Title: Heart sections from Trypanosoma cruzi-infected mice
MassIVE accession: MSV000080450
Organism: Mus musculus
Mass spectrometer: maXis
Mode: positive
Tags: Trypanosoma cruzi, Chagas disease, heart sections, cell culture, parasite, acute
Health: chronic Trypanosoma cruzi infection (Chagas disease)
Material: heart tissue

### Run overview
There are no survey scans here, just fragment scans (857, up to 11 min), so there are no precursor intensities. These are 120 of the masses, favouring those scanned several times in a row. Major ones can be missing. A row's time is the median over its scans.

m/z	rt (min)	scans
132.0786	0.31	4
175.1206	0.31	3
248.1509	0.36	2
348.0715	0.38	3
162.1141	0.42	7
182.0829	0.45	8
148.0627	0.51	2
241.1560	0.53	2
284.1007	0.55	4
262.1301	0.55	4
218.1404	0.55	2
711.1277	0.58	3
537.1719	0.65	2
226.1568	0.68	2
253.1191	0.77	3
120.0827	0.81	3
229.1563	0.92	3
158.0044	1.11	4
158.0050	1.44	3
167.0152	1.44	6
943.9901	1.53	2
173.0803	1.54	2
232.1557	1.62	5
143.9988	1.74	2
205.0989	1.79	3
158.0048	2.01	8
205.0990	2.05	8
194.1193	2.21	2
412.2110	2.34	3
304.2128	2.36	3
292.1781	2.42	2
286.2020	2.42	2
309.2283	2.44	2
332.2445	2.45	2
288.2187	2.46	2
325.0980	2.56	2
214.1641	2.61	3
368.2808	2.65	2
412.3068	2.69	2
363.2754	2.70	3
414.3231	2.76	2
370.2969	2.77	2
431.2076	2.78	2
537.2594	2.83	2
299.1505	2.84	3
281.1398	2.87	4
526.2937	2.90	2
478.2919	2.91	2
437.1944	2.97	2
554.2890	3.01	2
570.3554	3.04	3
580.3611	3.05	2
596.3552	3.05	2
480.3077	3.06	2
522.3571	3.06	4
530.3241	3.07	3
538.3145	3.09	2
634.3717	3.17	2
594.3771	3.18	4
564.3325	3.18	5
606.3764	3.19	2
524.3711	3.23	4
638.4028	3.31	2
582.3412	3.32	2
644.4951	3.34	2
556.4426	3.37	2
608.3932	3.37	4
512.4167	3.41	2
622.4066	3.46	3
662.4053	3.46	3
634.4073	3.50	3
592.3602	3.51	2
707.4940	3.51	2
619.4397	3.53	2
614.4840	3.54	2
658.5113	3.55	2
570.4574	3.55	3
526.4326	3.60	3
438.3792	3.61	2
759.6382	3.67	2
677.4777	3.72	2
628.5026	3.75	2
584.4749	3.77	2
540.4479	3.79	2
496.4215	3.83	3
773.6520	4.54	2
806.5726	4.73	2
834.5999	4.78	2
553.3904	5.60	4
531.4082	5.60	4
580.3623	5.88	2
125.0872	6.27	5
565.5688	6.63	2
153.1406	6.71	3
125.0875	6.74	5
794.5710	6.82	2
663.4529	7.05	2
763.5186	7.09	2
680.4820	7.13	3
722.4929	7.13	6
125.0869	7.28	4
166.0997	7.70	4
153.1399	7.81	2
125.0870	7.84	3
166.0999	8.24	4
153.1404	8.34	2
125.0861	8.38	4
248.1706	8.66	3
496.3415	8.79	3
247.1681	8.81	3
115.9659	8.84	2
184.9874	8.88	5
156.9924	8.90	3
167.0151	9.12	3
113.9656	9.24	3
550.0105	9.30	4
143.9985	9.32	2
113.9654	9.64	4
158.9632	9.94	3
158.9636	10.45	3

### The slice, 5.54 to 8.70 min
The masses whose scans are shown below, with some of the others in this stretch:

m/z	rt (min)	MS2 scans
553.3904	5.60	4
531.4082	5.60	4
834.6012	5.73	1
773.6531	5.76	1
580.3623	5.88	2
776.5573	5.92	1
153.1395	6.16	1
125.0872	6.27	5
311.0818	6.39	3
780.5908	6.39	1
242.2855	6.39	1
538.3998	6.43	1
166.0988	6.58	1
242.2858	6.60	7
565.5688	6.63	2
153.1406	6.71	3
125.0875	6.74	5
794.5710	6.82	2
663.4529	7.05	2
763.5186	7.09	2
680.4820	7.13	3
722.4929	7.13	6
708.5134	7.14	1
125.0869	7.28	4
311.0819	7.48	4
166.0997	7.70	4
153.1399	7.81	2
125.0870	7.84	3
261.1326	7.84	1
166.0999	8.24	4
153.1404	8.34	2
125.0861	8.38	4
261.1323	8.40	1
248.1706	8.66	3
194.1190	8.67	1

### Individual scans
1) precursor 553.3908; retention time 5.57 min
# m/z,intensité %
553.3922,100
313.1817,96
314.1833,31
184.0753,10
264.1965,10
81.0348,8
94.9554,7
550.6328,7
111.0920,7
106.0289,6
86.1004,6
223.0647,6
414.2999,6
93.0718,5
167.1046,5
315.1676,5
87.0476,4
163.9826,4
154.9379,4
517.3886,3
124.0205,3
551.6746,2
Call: Tentative composition C30H58NaO5S+. This scan alone may not settle the call.
Assigned peaks: 553.3922 = C30H58NaO5S+ precursor | 223.0647 = C8H15O5S+ | 167.1046 = C8H16NaO2+ | 94.9554 = C2NaOS+ | 93.0718 = C7H9+ | 81.0348 = C5H5O+
Ranked candidates for C30H58O5S [M+Na]+: Didodecyl 3,3'-sulphinylbispropionate, CCCCCCCCCCCCOC(=O)CC[S+]([O-])CCC(=O)OCCCCCCCCCCCC: 24% | none of these: 76%

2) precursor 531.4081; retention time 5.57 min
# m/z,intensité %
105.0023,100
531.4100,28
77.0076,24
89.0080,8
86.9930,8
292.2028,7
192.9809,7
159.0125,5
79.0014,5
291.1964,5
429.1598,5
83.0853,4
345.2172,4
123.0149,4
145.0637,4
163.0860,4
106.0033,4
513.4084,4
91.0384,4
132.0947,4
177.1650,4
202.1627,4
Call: Ion C30H59O5S+, likely [M+H]+ of C30H58O5S; structure open. This scan alone may not settle the call.
Assigned peaks: 531.4100 = C30H59O5S+ precursor | 159.0125 = C6H7O3S+ | 145.0637 = C10H9O+ | 105.0023 = C3H5O2S+ | 83.0853 = C6H11+
Ranked candidates for C30H58O5S [M+H]+: Didodecyl 3,3'-sulphinylbispropionate, CCCCCCCCCCCCOC(=O)CC[S+]([O-])CCC(=O)OCCCCCCCCCCCC: 17% | CCCCCCCCCCCCOC(=O)CCSCC(O)C(=O)OCCCCCCCCCCCC: 4% | none of these: 79%

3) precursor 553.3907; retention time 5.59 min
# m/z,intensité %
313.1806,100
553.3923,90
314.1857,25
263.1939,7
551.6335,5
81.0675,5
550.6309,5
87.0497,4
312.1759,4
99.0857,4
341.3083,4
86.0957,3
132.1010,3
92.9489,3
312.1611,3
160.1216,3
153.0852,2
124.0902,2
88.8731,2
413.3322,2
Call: Appears at about the same time as scan 2, and together they fit one molecule, C30H58O5S, as [M+H]+ there and [M+Na]+ here. That would make the ion C30H58NaO5S+.
Ranked candidates for C30H58O5S [M+Na]+: Didodecyl 3,3'-sulphinylbispropionate, CCCCCCCCCCCCOC(=O)CC[S+]([O-])CCC(=O)OCCCCCCCCCCCC: 37% | none of these: 63%

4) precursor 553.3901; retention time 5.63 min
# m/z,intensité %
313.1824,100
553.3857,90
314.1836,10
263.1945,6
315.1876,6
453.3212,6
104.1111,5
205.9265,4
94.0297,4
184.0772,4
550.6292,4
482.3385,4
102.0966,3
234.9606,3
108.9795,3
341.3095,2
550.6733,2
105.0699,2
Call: Elutes with scan 2, and together they fit one molecule, C30H58O5S, as [M+H]+ there and [M+Na]+ here. So this ion is probably C30H58NaO5S+.
Ranked candidates for C30H58O5S [M+Na]+: Didodecyl 3,3'-sulphinylbispropionate, CCCCCCCCCCCCOC(=O)CC[S+]([O-])CCC(=O)OCCCCCCCCCCCC: 37% | none of these: 63%

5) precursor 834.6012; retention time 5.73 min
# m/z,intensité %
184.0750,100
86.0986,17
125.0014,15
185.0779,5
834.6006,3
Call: Probably PC 40:6, C48H84NO8P, as [M+H]+. This scan alone may not settle the call.
Assigned peaks: 834.6006 = C48H85NO8P+ precursor | 125.0014 = C2H6O4P+

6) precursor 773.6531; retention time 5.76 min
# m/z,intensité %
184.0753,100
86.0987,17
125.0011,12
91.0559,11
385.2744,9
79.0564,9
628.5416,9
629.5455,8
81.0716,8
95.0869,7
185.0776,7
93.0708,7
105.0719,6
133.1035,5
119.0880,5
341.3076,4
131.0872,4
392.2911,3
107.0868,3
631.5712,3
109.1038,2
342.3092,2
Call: Ion C44H90N2O6P+, likely [M+H]+ of C44H89N2O6P; structure open.
Assigned peaks: 628.5416 = C37H75NO4P+ | 125.0011 = C2H6O4P+ | 105.0719 = C8H9+ | 95.0869 = C7H11+ | 93.0708 = C7H9+ | 91.0559 = C7H7+ | 81.0716 = C6H9+

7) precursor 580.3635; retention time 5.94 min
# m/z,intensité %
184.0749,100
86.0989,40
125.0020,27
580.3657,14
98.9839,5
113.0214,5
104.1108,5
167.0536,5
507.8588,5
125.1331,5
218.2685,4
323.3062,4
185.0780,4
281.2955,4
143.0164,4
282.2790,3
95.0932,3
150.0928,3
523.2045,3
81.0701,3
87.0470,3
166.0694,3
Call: Ion C28H55NO9P+, likely [M+H]+ of C28H54NO9P; structure open. This scan alone may not settle the call.
Assigned peaks: 580.3657 = C28H55NO9P+ precursor | 167.0536 = C5H11O6+ | 125.1331 = C9H17+ | 98.9839 = H4O4P+

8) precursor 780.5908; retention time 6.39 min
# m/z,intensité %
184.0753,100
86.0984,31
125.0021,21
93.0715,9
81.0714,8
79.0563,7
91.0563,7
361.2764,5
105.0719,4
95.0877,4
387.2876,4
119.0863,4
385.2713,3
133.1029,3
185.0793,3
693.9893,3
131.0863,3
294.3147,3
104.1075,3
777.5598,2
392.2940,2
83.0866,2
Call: Tentative composition C45H83NO7P+. Class: Glycerophospholipids.
Assigned peaks: 361.2764 = C23H37O3+ | 105.0719 = C8H9+ | 93.0715 = C7H9+ | 86.0984 = C5H12N+ | 81.0714 = C6H9+

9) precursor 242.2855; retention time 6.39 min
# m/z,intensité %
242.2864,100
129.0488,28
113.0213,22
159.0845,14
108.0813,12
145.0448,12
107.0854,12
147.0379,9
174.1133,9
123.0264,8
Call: Tentative composition C16H36N+. This scan alone may not settle the call.

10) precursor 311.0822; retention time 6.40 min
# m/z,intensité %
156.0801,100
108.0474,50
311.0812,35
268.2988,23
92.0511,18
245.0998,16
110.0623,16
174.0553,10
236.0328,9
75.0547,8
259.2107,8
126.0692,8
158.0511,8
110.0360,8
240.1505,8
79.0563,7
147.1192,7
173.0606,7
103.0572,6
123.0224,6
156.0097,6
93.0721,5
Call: Tentatively Sulfadimethoxine, COc1cc(NS(=O)(=O)c2ccc(N)cc2)nc(OC)n1 (C12H14N4O4S, [M+H]+). Class: Benzene and substituted derivatives.
Assigned peaks: 311.0812 = C12H15N4O4S+ precursor | 174.0553 = C10H8NO2+ | 156.0801 = C11H10N+ | 110.0360 = C4H4N3O+ | 108.0474 = C3H10NOS+ | 103.0572 = C5H11S+ | 75.0547 = C2H7N2O+
Ranked candidates for C12H14N4O4S [M+H]+: Sulfadimethoxine, COc1cc(NS(=O)(=O)c2ccc(N)cc2)nc(OC)n1: 56% | Sulfadoxine, COc1ncnc(NS(=O)(=O)c2ccc(N)cc2)c1OC: 12% | sulphamoprine, COc1cc(OC)nc(NS(=O)(=O)c2ccc(N)cc2)n1: 7% | none of these: 25%

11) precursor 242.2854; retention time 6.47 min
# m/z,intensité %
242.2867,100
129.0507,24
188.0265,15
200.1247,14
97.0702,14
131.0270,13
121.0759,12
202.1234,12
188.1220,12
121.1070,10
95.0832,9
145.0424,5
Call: The ion is C16H36N+. This scan alone may not settle the call.

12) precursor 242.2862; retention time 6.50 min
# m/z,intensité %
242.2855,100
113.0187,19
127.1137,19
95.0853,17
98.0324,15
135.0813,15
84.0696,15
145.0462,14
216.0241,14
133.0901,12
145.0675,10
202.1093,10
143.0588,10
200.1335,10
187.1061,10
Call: Tentative composition C16H36N+. This scan alone may not settle the call.

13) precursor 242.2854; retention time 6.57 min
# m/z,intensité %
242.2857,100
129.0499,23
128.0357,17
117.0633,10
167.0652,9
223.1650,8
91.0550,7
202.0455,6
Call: Tentative composition C16H36N+. This scan alone may not settle the call.

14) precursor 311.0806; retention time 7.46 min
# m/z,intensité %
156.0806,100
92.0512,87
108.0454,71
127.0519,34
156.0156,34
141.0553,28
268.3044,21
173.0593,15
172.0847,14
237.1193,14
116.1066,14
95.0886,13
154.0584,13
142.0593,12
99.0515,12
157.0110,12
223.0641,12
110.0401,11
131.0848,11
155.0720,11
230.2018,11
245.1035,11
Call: [M+H]+ of C12H14N4O4S, probably Sulfadimethoxine, COc1cc(NS(=O)(=O)c2ccc(N)cc2)nc(OC)n1. This scan alone may not settle the call.
Assigned peaks: 245.1035 = C12H13N4O2+ | 156.0806 = C11H10N+ | 155.0720 = C8H11O3+ | 141.0553 = C7H9O3+ | 131.0848 = C10H11+ | 127.0519 = C5H7N2O2+ | 108.0454 = C6H6NO+
Ranked candidates for C12H14N4O4S [M+H]+: Sulfadimethoxine, COc1cc(NS(=O)(=O)c2ccc(N)cc2)nc(OC)n1: 72% | sulphamoprine, COc1cc(OC)nc(NS(=O)(=O)c2ccc(N)cc2)n1: 7% | none of these: 21%

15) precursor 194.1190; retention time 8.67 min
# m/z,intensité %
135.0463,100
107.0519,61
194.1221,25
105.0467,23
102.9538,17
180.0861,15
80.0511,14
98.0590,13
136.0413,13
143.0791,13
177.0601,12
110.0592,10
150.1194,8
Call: The ion is C11H16NO2+. This scan alone may not settle the call. Some main peaks are unassigned, so the spectrum may be mixed.

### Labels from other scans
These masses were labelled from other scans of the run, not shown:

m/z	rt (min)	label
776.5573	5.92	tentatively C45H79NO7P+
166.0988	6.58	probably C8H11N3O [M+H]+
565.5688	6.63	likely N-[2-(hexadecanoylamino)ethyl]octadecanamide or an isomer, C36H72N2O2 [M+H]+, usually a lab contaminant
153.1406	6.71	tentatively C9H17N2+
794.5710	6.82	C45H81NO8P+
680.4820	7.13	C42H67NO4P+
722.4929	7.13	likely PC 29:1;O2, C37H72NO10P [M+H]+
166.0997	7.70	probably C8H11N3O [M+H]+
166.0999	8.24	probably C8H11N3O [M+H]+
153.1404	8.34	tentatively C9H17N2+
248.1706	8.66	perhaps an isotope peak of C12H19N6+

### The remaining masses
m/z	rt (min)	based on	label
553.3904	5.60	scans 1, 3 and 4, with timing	probably [M+Na]+ of the molecule that gives 531.4082 (C30H58O5S)
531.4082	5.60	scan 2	probably C30H58O5S [M+H]+
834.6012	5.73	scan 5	likely PC 40:6, C48H84NO8P [M+H]+
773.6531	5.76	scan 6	probably C44H89N2O6P [M+H]+
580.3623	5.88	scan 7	probably C28H54NO9P [M+H]+
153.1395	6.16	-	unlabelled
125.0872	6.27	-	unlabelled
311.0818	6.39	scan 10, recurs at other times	tentatively Sulfadimethoxine, C12H14N4O4S [M+H]+, often an added standard (perhaps background, or a peak's tail)
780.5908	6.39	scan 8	tentatively C45H83NO7P+
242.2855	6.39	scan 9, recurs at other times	tentatively C16H36N+ (perhaps background, or a peak's tail)
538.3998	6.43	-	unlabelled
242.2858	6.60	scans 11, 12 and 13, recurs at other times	probably C16H36N+ (perhaps background, or a peak's tail)
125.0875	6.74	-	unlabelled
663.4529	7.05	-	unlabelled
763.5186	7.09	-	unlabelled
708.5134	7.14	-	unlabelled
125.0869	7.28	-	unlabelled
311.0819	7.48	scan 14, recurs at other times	likely Sulfadimethoxine, C12H14N4O4S [M+H]+, often an added standard (perhaps background, or a peak's tail)
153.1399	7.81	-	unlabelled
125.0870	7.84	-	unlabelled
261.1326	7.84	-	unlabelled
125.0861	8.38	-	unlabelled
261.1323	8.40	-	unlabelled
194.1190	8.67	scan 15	probably C11H16NO2+ (the spectrum may be mixed)

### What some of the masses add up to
- At 5.60 min, 2 masses probably come from one molecule, C30H58O5S: 531.4082 [M+H]+ and 553.3904 [M+Na]+.